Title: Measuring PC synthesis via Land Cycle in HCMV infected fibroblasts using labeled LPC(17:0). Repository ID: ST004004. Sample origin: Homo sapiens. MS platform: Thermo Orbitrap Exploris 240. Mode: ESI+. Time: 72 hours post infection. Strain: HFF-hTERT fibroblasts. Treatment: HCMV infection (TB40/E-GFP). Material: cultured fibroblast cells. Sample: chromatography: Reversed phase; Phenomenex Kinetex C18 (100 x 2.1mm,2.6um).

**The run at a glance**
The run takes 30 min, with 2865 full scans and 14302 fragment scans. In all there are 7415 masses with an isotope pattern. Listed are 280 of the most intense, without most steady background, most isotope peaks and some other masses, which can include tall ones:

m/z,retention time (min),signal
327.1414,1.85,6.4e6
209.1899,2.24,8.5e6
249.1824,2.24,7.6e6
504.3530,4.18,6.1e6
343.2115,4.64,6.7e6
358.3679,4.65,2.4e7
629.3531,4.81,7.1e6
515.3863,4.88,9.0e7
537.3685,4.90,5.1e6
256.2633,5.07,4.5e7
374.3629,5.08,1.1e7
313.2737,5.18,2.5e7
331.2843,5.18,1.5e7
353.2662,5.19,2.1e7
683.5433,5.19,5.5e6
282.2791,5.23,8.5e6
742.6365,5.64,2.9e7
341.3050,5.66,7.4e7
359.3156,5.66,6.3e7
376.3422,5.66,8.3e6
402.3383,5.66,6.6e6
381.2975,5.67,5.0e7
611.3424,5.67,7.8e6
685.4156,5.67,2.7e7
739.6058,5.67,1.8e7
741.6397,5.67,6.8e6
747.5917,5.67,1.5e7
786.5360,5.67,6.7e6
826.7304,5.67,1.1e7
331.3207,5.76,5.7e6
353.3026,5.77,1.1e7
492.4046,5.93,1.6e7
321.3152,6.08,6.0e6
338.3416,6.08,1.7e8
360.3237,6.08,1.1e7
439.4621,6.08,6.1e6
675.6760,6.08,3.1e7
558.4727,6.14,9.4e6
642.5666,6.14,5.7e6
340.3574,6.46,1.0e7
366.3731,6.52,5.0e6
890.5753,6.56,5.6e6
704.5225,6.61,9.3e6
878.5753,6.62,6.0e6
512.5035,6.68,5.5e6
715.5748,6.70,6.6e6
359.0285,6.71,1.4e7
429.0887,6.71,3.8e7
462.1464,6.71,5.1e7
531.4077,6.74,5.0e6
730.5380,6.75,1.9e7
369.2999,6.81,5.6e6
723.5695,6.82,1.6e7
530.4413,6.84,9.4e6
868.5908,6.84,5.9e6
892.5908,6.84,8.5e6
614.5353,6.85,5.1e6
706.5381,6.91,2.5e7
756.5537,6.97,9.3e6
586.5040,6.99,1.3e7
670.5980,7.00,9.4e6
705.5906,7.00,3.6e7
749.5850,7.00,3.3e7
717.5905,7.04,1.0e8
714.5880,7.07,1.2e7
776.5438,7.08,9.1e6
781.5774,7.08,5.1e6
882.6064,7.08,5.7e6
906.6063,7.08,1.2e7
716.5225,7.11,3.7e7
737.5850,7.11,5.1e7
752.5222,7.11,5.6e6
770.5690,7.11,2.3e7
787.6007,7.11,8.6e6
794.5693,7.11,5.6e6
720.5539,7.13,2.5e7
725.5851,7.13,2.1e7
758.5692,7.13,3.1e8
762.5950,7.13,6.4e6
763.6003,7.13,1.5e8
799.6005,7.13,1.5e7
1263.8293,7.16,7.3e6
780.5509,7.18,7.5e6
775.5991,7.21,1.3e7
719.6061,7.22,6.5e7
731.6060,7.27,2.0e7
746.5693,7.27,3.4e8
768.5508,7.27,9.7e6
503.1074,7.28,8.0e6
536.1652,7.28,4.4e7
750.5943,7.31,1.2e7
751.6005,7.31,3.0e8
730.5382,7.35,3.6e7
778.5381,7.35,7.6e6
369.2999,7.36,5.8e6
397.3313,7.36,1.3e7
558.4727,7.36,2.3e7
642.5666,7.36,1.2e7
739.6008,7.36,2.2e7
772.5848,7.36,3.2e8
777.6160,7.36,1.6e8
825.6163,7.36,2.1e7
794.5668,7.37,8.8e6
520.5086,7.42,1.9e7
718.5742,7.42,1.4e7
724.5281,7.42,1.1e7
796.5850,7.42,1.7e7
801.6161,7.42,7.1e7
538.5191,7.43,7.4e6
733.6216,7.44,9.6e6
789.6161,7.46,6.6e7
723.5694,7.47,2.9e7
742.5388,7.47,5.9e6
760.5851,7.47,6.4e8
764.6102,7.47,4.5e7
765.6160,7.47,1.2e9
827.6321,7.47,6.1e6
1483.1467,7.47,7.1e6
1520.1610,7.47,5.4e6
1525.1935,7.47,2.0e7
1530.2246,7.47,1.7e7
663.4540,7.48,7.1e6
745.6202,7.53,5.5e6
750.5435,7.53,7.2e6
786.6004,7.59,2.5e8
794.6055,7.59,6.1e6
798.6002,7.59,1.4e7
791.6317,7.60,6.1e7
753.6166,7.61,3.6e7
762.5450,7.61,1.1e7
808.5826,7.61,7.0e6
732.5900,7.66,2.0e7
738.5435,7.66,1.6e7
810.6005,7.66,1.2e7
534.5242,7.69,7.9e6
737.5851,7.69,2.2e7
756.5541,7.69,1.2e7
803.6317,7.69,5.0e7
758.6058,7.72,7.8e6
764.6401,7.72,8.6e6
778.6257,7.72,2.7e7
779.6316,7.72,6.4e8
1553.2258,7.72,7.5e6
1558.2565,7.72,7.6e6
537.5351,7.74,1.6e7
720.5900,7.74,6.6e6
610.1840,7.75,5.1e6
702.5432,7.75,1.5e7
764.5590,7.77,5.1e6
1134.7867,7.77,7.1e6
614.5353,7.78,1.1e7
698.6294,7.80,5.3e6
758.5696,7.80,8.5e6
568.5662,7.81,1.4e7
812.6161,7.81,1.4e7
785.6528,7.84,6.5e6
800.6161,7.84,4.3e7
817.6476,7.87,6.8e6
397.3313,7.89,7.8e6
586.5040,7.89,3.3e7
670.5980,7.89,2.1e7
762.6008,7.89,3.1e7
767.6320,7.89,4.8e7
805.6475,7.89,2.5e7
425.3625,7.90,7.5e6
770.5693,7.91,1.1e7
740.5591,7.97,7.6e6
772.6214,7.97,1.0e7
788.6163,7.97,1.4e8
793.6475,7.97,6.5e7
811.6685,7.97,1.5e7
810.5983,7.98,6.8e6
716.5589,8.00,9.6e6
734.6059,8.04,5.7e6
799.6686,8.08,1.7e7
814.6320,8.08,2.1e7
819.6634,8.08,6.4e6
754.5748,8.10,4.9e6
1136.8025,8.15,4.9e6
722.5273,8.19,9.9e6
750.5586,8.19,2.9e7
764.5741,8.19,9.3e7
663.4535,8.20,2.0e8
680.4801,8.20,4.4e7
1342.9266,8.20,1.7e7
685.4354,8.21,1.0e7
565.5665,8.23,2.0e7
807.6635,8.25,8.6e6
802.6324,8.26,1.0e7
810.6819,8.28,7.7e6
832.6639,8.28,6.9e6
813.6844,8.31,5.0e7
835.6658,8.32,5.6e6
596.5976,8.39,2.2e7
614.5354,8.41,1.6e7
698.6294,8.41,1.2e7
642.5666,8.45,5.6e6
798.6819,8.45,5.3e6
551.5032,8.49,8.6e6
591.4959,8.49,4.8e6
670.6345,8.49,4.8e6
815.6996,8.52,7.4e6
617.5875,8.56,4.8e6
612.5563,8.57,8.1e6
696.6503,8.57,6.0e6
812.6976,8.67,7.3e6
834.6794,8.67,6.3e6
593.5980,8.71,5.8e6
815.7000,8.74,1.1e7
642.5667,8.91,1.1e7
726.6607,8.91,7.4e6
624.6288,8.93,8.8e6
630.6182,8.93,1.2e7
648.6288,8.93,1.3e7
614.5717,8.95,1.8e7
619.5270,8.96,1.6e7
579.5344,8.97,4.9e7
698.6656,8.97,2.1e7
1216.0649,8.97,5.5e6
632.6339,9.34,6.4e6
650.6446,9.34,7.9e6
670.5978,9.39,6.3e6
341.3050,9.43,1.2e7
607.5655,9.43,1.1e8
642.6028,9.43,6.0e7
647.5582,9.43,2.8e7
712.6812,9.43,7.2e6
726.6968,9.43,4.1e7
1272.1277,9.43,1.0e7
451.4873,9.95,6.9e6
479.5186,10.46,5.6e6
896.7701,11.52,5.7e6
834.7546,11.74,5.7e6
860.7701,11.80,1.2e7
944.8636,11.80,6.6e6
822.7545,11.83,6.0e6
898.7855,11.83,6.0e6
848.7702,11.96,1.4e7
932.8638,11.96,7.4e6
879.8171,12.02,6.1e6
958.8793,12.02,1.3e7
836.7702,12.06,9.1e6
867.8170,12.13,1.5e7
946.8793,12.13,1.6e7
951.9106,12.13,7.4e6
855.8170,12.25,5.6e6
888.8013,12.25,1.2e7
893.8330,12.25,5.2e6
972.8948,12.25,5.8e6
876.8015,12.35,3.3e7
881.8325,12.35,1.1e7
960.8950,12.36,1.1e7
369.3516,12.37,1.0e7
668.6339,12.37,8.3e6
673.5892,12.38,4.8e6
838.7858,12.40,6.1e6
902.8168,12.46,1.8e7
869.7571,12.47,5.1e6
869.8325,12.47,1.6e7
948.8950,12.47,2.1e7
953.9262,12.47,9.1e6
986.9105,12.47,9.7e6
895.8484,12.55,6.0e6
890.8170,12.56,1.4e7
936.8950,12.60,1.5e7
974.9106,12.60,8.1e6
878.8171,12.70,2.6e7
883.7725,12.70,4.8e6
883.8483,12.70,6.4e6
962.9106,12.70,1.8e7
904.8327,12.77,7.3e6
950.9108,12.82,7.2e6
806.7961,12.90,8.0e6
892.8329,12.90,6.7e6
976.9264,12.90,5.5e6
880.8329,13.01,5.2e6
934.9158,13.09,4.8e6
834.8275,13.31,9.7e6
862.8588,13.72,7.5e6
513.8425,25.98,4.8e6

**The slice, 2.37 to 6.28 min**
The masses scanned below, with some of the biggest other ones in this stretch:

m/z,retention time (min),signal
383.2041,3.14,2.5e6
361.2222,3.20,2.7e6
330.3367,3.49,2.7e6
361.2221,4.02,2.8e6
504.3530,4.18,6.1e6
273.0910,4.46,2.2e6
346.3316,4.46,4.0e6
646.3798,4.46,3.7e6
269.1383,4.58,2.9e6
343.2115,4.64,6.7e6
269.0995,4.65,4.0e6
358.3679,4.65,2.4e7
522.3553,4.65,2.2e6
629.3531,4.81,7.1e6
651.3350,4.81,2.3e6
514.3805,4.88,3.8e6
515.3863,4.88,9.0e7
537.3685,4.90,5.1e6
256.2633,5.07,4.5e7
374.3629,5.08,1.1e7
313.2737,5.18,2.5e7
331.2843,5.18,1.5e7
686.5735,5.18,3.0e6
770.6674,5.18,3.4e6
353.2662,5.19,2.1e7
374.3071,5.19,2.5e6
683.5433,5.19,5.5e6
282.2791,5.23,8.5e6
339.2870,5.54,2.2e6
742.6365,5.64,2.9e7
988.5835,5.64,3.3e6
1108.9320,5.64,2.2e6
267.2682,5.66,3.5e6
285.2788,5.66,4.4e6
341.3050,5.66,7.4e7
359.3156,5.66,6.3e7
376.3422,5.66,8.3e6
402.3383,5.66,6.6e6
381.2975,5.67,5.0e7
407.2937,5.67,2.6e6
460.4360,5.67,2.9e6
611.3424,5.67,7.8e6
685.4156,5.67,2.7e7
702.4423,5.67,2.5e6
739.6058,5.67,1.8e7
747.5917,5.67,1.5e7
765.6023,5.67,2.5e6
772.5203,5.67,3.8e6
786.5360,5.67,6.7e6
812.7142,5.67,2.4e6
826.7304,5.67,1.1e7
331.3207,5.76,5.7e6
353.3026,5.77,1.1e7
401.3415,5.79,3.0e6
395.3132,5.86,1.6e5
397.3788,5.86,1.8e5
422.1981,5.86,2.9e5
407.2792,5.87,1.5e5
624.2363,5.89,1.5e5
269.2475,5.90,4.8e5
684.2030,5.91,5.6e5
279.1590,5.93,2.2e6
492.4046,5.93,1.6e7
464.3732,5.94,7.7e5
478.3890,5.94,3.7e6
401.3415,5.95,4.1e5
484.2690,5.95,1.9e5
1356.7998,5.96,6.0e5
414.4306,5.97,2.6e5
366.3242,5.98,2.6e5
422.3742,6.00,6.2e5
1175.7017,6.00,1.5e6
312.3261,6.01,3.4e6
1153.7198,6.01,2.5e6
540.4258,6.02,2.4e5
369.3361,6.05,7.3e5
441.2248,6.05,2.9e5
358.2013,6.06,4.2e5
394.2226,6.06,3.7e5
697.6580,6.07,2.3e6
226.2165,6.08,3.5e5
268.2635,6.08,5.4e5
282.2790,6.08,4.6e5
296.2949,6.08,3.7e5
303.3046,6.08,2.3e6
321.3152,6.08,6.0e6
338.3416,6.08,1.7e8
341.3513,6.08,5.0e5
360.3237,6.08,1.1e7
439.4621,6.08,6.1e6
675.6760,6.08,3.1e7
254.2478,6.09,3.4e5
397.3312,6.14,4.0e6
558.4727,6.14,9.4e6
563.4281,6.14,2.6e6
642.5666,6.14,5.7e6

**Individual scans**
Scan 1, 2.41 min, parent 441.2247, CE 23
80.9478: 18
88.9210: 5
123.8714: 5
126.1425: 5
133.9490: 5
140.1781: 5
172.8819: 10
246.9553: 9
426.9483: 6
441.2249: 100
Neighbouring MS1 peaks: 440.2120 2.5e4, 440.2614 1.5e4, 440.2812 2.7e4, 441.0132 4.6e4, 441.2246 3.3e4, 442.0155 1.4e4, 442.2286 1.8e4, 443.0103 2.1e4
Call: Tentative composition C24H34NaO6+. This scan alone may not settle the call. The spectrum may be mixed.

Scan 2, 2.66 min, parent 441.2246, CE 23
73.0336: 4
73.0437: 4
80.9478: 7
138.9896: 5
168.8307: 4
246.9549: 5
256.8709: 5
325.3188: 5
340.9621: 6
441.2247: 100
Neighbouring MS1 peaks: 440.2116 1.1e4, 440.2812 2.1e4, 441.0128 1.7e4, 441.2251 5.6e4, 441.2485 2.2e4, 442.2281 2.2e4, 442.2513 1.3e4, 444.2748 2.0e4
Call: Tentative composition C24H34NaO6+. This scan alone may not settle the call.

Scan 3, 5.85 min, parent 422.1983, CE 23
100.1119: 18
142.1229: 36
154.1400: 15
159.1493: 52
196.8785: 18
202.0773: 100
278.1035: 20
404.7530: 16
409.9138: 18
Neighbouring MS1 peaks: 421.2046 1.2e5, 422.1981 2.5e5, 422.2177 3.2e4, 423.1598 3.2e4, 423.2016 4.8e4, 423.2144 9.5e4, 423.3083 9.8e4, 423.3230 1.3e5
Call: No formula scored well. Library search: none.

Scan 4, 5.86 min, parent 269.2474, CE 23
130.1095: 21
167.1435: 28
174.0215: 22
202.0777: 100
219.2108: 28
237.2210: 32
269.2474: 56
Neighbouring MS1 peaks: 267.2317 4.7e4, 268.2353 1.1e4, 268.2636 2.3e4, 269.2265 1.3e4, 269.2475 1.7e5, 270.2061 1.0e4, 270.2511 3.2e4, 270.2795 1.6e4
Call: Mass differences fit CH4O to 237.2210. No formula scored well. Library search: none.

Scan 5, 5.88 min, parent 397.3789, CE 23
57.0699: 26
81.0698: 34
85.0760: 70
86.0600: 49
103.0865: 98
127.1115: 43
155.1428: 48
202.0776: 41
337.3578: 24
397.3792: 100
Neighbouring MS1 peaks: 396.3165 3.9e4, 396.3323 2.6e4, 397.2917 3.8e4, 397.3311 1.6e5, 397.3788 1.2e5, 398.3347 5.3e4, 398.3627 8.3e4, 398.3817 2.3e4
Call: [M+H]+ of C24H48N2O2; a weak lead is N-[4-(decanoylamino)butyl]decanamide, CCCCCCCCCC(=O)NCCCCNC(=O)CCCCCCCCC or something close to it. Estimated probability 0.65. The spectrum may be mixed.
Fragment ions: 397.3792: precursor; 337.3578: C22H45N2+ loss of C2H4O2; 155.1428: C10H19O+; 127.1115: C8H15O+; 103.0865: C4H11N2O+; 86.0600: C4H8NO+; 85.0760: C4H9N2+; 81.0698: C6H9+; 57.0699: C4H9+

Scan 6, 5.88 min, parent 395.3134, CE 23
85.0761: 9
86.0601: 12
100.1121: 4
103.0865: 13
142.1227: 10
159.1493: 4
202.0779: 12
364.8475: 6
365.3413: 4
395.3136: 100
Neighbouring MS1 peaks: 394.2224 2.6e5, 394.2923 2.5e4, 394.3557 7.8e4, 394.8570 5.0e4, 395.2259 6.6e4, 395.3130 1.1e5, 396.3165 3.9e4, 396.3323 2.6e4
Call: No formula scored well. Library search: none. The spectrum may be mixed.

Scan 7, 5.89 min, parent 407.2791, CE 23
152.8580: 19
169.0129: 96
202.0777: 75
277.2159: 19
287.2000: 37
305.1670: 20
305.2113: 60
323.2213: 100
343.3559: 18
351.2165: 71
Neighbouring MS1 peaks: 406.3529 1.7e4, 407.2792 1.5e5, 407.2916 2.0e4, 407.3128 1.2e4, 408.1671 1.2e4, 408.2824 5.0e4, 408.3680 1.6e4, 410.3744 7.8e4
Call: Tentative composition C24H39O5+. Estimated probability 0.73.
Fragment ions: 351.2165: C20H31O5+ loss of C4H8; 323.2213: C19H31O4+ loss of C5H8O; 305.2113: C19H29O3+; 287.2000: C19H27O2+; 277.2159: C18H29O2+; 169.0129: C7H5O5+

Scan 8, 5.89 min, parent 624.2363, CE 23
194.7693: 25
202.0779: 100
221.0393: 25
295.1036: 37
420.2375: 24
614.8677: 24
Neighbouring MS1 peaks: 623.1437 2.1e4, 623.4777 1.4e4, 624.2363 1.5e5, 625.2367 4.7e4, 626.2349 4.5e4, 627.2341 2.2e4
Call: No formula scored well. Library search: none.

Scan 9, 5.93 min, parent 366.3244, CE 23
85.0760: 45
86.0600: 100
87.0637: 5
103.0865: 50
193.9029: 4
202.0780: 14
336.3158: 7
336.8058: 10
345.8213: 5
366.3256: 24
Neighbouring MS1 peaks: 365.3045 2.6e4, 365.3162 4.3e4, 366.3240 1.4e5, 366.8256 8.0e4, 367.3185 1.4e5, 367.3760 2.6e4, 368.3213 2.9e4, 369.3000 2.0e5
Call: No formula scored well. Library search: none.

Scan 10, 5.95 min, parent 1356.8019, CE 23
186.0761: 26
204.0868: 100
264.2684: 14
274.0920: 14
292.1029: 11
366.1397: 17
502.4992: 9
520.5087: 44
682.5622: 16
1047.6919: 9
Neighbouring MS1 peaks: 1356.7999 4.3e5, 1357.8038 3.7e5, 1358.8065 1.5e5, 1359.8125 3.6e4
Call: Likely formula C65H117N3O26 ([M+H]+, ion C65H118N3O26+). Estimated probability 0.99. Likely class: Sphingolipids.
Candidates for C65H117N3O26 [M+H]+, with the chance of each: GM2 d18:1/16:0, CCCCCCCCCCCCCC=CC(O)C(COC1OC(CO)C(OC2OC(CO)C(OC3OC(CO)C(O)C(O)C3NC(C)=O)C(OC3(C(=O)O)CC(O)C(NC(C)=O)C(C(O)C(O)CO)O3)C2O)C(O)C1O)NC(=O)CCCCCCCCCCCCCCC (0.47); GM2 d20:1/14:0, CCCCCCCCCCCCCCCC=CC(O)C(COC1OC(CO)C(OC2OC(CO)C(OC3OC(CO)C(O)C(O)C3NC(C)=O)C(OC3(C(=O)O)CC(O)C(NC(C)=O)C(C(O)C(O)CO)O3)C2O)C(O)C1O)NC(=O)CCCCCCCCCCCCC (0.04); CCCCCCCCCCCCCC=CC(O)C(COC1OC(CO)C(OC2OC(CO)C(OC3OC(COC4(C(=O)O)CC(O)C(NC(C)=O)C(C(O)C(O)CO)O4)C(O)C(O)C3NC(C)=O)C(O)C2O)C(O)C1O)NC(=O)CCCCCCCCCCCCCCC (0.04); other (0.45)
Fragment ions: 1047.6919: C54H99N2O17+; 502.4992: C34H64NO+; 366.1397: C14H24NO10+; 292.1029: C11H18NO8+; 274.0920: C11H16NO7+; 264.2684: C18H34N+; 204.0868: C8H14NO5+; 186.0761: C8H12NO4+

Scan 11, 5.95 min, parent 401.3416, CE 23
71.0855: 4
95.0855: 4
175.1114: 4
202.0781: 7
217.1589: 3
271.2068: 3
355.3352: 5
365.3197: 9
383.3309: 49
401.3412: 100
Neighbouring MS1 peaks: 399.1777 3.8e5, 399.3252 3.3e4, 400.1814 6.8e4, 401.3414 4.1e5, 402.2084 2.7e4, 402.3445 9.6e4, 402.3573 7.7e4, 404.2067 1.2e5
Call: Composition C27H45O2+; not identified further. Estimated probability 1.00. Likely class: Steroids and steroid derivatives.
Fragment ions: 401.3412: precursor; 383.3309: C27H43O+ loss of H2O; 365.3197: C27H41+ loss of 2 H2O; 355.3352: C26H43+ loss of CH2O2; 217.1589: C15H21O+; 175.1114: C12H15O+; 95.0855: C7H11+; 71.0855: C5H11+

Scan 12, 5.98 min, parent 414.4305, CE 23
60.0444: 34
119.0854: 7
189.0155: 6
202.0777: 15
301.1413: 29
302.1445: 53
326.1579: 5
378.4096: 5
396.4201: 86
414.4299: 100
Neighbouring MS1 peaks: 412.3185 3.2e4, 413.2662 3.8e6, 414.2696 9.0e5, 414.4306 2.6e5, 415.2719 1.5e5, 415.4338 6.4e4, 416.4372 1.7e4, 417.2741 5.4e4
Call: Composition C26H56NO2+; not identified further. Estimated probability 0.98.
Candidates for C26H52O2 [M+NH4]+, with the chance of each: hexacosanoate, CCCCCCCCCCCCCCCCCCCCCCCCCC(=O)O (0.18); other (0.82)
Fragment ions: 414.4299: precursor; 396.4201: C26H54NO+ loss of H2O; 378.4096: C26H52N+ loss of 2 H2O; 60.0444: C2H6NO+

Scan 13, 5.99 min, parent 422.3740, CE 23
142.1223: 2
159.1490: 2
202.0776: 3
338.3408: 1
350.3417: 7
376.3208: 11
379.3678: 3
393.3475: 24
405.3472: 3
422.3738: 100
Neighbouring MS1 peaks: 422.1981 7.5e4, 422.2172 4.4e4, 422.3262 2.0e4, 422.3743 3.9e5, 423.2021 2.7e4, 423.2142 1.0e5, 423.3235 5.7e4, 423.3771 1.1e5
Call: Tentative composition C25H48N3O2+. Estimated probability 0.77.
Fragment ions: 422.3738: precursor; 405.3472: C25H45N2O2+ loss of NH3; 393.3475: C24H45N2O2+ loss of CH3N; 379.3678: C24H47N2O+ loss of HNCO; 376.3208: C24H42NO2+ loss of CH6N2; 350.3417: C23H44NO+ loss of C2H4N2O; 338.3408: C22H44NO+ loss of C3H4N2O; 159.1490: C8H19N2O+; 142.1223: C8H16NO+

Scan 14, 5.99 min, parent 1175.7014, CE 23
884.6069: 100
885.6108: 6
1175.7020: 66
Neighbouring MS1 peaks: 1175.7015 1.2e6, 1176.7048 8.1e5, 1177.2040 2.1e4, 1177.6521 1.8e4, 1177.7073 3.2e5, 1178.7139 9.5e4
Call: [M+Na]+ of C57H104N2O21; a weak lead is CCCCCCCCCCC=CC(O)C(COC1OC(CO)C(OC2OC(CO)C(O)C(OC3(C(=O)O)CC(O)C(NC(C)=O)C(C(O)C(O)CO)O3)C2O)C(O)C1O)NC(=O)CCCCCCCCCCCCCCCCCC or something close to it. Estimated probability 0.52. Likely class: Sphingolipids.

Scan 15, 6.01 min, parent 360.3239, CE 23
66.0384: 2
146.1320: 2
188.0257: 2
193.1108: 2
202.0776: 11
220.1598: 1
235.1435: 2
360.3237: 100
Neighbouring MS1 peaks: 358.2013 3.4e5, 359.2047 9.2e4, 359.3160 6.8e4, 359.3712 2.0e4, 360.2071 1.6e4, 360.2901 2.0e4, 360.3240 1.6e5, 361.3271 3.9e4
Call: Composition C22H43NNaO+; not identified further. Another ion of the same compound would help confirm this.

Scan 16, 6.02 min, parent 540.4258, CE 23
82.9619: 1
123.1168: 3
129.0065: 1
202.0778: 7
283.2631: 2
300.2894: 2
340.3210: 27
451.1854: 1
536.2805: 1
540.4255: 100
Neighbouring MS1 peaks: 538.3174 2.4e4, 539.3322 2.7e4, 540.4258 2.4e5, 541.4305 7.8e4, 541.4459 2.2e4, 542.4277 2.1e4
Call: Tentative composition C31H58NO6+. Estimated probability 0.84.
Fragment ions: 540.4255: precursor; 340.3210: C21H42NO2+; 300.2894: C18H38NO2+; 283.2631: C18H35O2+; 123.1168: C9H15+

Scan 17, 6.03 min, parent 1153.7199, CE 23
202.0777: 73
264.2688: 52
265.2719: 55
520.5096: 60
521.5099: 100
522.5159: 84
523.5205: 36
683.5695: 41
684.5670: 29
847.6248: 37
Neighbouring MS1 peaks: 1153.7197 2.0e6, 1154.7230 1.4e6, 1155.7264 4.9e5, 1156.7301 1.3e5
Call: Appears at about the same time as scan 14, and together they fit one molecule, C57H104N2O21, as [M+Na]+ there and [M+H]+ here. So this ion is probably C57H105N2O21+.

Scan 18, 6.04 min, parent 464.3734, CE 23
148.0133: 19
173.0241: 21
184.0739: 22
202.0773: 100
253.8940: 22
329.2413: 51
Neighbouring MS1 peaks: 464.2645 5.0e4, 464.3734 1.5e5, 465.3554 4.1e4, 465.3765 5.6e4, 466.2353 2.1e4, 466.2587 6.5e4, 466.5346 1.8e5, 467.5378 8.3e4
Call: Tentative composition C28H50NO4+. This scan alone may not settle the call.

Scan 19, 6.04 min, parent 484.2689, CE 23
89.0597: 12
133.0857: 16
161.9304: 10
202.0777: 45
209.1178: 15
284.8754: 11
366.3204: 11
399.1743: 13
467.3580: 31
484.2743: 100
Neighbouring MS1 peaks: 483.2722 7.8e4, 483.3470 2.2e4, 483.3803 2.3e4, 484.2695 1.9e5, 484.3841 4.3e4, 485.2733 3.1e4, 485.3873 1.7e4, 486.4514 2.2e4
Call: No formula scored well. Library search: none.

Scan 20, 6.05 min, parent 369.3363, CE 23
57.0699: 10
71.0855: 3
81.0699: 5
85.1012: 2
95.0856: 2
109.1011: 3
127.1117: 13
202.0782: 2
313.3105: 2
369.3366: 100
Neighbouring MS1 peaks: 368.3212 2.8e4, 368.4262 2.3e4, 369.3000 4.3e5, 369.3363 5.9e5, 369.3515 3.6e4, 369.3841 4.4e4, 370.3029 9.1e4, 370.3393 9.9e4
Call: Composition C23H45O3+; not identified further. Estimated probability 0.99.
Fragment ions: 369.3366: precursor; 313.3105: C20H41O2+ loss of C3H4O; 127.1117: C8H15O+; 109.1011: C8H13+; 95.0856: C7H11+; 85.1012: C6H13+; 81.0699: C6H9+; 71.0855: C5H11+; 57.0699: C4H9+

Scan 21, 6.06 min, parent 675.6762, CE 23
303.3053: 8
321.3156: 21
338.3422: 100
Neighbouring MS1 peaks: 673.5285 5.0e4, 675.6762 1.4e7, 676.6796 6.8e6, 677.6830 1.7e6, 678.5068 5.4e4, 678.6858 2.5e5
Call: Elutes with scan 15, and the two masses fit one molecule, C22H43NO, as [M+Na]+ there and [2M+H]+ here. So this ion is probably C44H87N2O2+.
Fragment ions: 338.3422: C22H44NO+; 321.3156: C22H41O+; 303.3053: C22H39+

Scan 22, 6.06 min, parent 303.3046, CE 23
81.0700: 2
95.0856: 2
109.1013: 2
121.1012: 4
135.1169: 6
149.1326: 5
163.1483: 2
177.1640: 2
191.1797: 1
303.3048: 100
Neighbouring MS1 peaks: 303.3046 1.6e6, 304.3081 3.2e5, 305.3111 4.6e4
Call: Composition C22H39+; not identified further. Possibly formed in the source. Estimated probability 1.00.
Fragment ions: 303.3048: precursor; 191.1797: C14H23+; 177.1640: C13H21+; 163.1483: C12H19+; 149.1326: C11H17+; 135.1169: C10H15+; 121.1012: C9H13+; 109.1013: C8H13+; 95.0856: C7H11+; 81.0700: C6H9+

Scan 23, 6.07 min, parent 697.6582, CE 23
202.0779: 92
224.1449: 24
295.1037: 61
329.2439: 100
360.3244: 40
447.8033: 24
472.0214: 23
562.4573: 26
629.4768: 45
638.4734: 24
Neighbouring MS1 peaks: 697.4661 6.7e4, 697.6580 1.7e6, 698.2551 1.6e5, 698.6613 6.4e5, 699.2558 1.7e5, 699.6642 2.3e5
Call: Elutes with scan 15, and the two masses fit one molecule, C22H43NO, as [M+Na]+ there and [2M+Na]+ here. That would make the ion C44H86N2NaO2+.

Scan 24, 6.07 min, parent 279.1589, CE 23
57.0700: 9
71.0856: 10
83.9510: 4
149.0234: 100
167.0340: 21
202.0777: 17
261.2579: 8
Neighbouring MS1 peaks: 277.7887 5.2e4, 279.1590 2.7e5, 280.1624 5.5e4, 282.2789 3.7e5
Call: [M+H]+ of C16H22O4; a weak lead is MEHP, CCCCC(CC)COC(=O)c1ccccc1C(=O)O or something close to it. Estimated probability 0.65. Likely class: Benzene and substituted derivatives.
Candidates for C16H22O4 [M+H]+, with the chance of each: MEHP, CCCCC(CC)COC(=O)c1ccccc1C(=O)O (0.32); Octyl hydrogen phthalate, CCCCCCCCOC(=O)c1ccccc1C(=O)O (0.04); other (0.64)
Fragment ions: 167.0340: C8H7O4+; 149.0234: C8H5O3+; 71.0856: C5H11+; 57.0700: C4H9+

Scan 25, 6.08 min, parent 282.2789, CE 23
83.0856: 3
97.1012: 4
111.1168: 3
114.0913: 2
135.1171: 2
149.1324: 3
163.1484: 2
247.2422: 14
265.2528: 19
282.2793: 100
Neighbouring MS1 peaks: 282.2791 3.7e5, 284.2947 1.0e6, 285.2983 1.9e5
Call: Tentatively the lipid FA 18:1 amide (C18H35NO, [M+H]+). Estimated probability 0.59.
Fragment ions: 282.2793: precursor; 265.2528: C18H33O+ loss of NH3; 247.2422: C18H31+ loss of H2O + NH3; 149.1324: C11H17+; 135.1171: C10H15+; 114.0913: C6H12NO+; 111.1168: C8H15+; 97.1012: C7H13+; 83.0856: C6H11+

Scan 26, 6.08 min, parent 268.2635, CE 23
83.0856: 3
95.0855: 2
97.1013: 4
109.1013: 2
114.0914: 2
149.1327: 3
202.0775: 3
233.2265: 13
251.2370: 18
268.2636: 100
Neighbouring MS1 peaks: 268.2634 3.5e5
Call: Tentatively the lipid FA 17:1 amide (C17H33NO, [M+H]+). Estimated probability 0.54.
Fragment ions: 268.2636: precursor; 251.2370: C17H31O+ loss of NH3; 233.2265: C17H29+ loss of H2O + NH3; 114.0914: C6H12NO+; 109.1013: C8H13+; 97.1013: C7H13+; 95.0855: C7H11+; 83.0856: C6H11+

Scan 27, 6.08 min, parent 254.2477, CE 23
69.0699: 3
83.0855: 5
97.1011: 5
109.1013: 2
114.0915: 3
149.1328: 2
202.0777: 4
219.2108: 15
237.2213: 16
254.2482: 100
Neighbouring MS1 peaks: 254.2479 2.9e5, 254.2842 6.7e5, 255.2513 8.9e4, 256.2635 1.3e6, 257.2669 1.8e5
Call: Likely formula C16H31NO ([M+H]+, ion C16H32NO+). Estimated probability 0.76. The spectrum may be mixed.
Fragment ions: 254.2482: precursor; 237.2213: C16H29O+ loss of NH3; 219.2108: C16H27+ loss of H2O + NH3; 114.0915: C6H12NO+; 109.1013: C8H13+; 97.1011: C7H13+; 83.0855: C6H11+; 69.0699: C5H9+

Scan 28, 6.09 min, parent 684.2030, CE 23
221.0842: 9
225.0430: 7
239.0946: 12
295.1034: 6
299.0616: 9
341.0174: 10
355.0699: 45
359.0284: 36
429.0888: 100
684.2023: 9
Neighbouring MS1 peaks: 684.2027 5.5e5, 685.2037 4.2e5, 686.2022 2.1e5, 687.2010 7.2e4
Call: Likely siloxane background ion. Estimated probability 0.95.

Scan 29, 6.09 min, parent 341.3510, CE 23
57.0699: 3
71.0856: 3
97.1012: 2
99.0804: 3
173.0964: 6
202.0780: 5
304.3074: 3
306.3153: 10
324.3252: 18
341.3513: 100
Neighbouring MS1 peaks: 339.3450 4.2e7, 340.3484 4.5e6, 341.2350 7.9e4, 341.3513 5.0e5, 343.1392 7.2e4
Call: Mass differences fit NH3 to 324.3252. No formula scored well. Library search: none.

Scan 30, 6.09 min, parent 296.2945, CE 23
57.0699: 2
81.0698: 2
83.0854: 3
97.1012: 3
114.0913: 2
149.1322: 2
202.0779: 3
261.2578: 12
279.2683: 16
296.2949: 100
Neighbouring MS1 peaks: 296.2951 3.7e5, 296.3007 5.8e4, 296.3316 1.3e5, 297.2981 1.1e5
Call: Tentatively the lipid FA 19:1 amide (C19H37NO, [M+H]+). Estimated probability 0.56.
Fragment ions: 296.2949: precursor; 279.2683: C19H35O+ loss of NH3; 261.2578: C19H33+ loss of H2O + NH3; 149.1322: C11H17+; 114.0913: C6H12NO+; 97.1012: C7H13+; 83.0854: C6H11+; 81.0698: C6H9+; 57.0699: C4H9+

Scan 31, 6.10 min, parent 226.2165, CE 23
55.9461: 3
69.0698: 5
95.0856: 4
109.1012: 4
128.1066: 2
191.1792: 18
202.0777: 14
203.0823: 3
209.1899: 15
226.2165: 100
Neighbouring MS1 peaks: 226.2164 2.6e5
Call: Composition C14H28NO+; not identified further. Estimated probability 0.90.
Fragment ions: 226.2165: precursor; 209.1899: C14H25O+ loss of NH3; 191.1792: C14H23+ loss of H2O + NH3; 128.1066: C7H14NO+ loss of C7H14; 109.1012: C8H13+; 95.0856: C7H11+; 69.0698: C5H9+

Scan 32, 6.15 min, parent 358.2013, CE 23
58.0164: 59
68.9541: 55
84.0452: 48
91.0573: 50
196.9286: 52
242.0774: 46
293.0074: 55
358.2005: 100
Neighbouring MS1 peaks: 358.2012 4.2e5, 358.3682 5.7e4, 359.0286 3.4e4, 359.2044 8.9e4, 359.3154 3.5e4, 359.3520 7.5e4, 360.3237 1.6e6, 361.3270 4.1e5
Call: Tentative composition C21H28NO4+. This scan alone may not settle the call.

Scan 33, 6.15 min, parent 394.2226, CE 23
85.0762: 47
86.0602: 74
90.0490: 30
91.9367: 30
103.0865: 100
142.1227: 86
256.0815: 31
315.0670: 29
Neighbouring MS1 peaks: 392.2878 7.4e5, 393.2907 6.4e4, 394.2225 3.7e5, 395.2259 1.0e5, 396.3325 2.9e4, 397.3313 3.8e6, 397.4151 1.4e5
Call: Tentative composition C21H32NO6+. This scan alone may not settle the call.

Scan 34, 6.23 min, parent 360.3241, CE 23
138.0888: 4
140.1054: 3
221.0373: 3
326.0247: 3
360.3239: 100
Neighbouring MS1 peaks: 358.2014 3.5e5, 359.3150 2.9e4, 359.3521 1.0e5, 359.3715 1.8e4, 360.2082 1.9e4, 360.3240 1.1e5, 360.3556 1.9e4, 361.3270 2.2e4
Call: [M+Na]+ of FA 22:1 amide, C22H43NO. Another ion of the same compound would help confirm this. Estimated probability 0.93.
Fragment ions: 360.3239: precursor; 140.1054: C6H15NNaO+; 138.0888: C6H13NNaO+

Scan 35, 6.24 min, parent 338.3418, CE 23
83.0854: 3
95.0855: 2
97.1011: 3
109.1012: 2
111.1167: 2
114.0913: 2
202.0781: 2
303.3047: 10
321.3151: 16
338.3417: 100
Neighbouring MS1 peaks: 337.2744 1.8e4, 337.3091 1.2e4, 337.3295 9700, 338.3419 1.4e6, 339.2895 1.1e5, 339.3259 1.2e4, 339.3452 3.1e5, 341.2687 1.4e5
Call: Elutes with scan 34, and the two masses fit one molecule, C22H43NO, as [M+Na]+ there and [M+H]+ here. That would make the ion C22H44NO+.
Fragment ions: 338.3417: precursor; 321.3151: C22H41O+ loss of NH3; 303.3047: C22H39+ loss of H2O + NH3; 114.0913: C6H12NO+; 111.1167: C8H15+; 109.1012: C8H13+; 97.1011: C7H13+; 95.0855: C7H11+; 83.0854: C6H11+

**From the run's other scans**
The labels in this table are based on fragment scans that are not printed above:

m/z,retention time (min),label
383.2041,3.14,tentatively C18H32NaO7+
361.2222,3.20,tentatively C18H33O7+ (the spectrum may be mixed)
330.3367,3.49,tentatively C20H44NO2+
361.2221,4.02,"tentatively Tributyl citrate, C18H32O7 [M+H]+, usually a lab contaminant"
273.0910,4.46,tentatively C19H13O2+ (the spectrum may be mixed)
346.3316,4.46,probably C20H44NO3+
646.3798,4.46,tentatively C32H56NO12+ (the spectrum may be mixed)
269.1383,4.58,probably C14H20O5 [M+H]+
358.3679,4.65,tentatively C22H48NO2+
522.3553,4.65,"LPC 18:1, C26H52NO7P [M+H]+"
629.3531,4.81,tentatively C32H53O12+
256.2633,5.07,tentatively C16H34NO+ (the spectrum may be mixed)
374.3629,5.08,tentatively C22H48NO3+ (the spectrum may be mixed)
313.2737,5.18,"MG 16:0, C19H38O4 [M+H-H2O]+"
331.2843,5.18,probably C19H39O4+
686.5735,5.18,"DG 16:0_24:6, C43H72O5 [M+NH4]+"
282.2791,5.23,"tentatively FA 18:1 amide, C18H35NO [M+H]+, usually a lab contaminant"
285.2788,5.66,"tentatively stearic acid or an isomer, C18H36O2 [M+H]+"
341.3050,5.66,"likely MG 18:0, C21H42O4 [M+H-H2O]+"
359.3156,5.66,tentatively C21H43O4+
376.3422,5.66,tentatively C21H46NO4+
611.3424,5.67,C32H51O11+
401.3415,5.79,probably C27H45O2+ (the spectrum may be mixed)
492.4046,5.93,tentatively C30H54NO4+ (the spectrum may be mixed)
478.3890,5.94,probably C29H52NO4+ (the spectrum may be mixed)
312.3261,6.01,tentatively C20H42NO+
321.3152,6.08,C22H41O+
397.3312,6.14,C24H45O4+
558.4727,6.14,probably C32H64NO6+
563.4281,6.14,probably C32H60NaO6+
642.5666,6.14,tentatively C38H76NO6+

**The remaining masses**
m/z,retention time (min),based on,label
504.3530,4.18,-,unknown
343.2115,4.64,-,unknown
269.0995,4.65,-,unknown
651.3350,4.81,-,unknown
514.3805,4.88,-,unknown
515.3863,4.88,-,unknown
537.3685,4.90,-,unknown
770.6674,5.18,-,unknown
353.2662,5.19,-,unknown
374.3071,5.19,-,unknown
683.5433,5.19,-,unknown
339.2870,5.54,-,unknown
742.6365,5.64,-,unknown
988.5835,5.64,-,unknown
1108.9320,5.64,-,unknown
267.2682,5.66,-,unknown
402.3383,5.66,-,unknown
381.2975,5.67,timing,probably [M+Na]+ of the molecule that gives 359.3156 (tentatively C21H42O4)
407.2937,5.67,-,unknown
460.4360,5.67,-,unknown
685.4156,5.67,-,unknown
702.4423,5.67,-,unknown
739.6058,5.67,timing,probably [2M+Na]+ of the molecule that gives 341.3050 (likely MG 18:0)
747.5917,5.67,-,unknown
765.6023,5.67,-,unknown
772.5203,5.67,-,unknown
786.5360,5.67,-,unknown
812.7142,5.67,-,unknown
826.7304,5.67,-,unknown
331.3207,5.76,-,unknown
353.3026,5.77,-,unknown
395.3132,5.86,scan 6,unknown
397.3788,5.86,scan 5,"tentatively N-[4-(decanoylamino)butyl]decanamide or an isomer, C24H48N2O2 [M+H]+ (the spectrum may be mixed), usually a lab contaminant"
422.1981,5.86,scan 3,unknown
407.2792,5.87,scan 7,tentatively C24H39O5+
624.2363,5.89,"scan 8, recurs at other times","unknown (perhaps background, or a peak's tail)"
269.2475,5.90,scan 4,unknown
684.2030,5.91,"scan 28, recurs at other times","probably a siloxane background ion (perhaps background, or a peak's tail)"
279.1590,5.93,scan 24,"tentatively MEHP or an isomer, C16H22O4 [M+H]+, usually a lab contaminant"
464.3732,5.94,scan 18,tentatively C28H50NO4+
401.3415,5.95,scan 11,C27H45O2+
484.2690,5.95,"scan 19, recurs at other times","unknown (perhaps background, or a peak's tail)"
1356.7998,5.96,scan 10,probably C65H117N3O26 [M+H]+
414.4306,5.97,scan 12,C26H56NO2+
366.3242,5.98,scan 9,unknown
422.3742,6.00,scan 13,tentatively C25H48N3O2+
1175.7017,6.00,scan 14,"tentatively CCCCCCCCCCC=CC(O)C(COC1OC(CO)C(OC2OC(CO)C(O)C(OC3(C(=O)O)CC(O)C(NC(C)=O)C(C(O)C(O)CO)O3)C2O)C(O)C1O)NC(=O)CCCCCCCCCCCCCCCCCC or an isomer, C57H104N2O21 [M+Na]+"
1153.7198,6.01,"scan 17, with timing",probably [M+H]+ of the molecule that gives 1175.7017 (C57H104N2O21)
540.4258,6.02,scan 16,tentatively C31H58NO6+
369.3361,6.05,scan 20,C23H45O3+
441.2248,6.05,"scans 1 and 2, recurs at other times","tentatively C24H34NaO6+ (the spectrum may be mixed) (perhaps background, or a peak's tail)"
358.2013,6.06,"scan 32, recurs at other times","tentatively C21H28NO4+ (perhaps background, or a peak's tail)"
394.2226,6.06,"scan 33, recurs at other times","tentatively C21H32NO6+ (perhaps background, or a peak's tail)"
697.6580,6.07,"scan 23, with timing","probably [2M+Na]+ of the molecule that gives 360.3237 (likely FA 22:1 amide), usually a lab contaminant"
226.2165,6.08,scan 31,C14H28NO+
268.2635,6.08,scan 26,"tentatively FA 17:1 amide, C17H33NO [M+H]+, usually a lab contaminant"
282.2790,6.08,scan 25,"tentatively FA 18:1 amide, C18H35NO [M+H]+, usually a lab contaminant"
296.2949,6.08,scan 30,"tentatively FA 19:1 amide, C19H37NO [M+H]+, usually a lab contaminant"
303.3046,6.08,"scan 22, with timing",probably [M+H-H2O]+ of the molecule that gives 321.3152 (C22H40O)
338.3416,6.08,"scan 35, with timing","probably [M+H]+ of the molecule that gives 360.3237 (likely FA 22:1 amide), usually a lab contaminant"
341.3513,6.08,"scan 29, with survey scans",probably an isotope peak of 338.3416
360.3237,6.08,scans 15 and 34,"likely FA 22:1 amide, C22H43NO [M+Na]+, usually a lab contaminant"
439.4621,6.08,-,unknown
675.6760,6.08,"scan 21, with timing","probably [2M+H]+ of the molecule that gives 360.3237 (likely FA 22:1 amide), usually a lab contaminant"
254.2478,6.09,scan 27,probably C16H31NO [M+H]+ (the spectrum may be mixed)

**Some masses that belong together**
- At 5.66 min, 2 masses probably come from one molecule, likely MG 18:0 (C21H42O4): 341.3050 [M+H-H2O]+ and 739.6058 [2M+Na]+.
- At 5.66 min, 2 masses probably come from one molecule, C21H42O4: 359.3156 [M+H]+ and 381.2975 [M+Na]+.
- At 6.00 min, 2 masses probably come from one molecule, tentatively CCCCCCCCCCC=CC(O)C(COC1OC(CO)C(OC2OC(CO)C(O)C(OC3(C(=O)O)CC(O)C(NC(C)=O)C(C(O)C(O)CO)O3)C2O)C(O)C1O)NC(=O)CCCCCCCCCCCCCCCCCC or an isomer (C57H104N2O21): 1175.7017 [M+Na]+ and 1153.7198 [M+H]+.
- At 6.08 min, 4 masses probably come from one molecule, likely FA 22:1 amide (C22H43NO), usually a lab contaminant: 360.3237 [M+Na]+, 338.3416 [M+H]+, 675.6760 [2M+H]+ and 697.6580 [2M+Na]+.
- At 6.08 min, 2 masses probably come from one molecule, C22H40O: 321.3152 [M+H]+ and 303.3046 [M+H-H2O]+.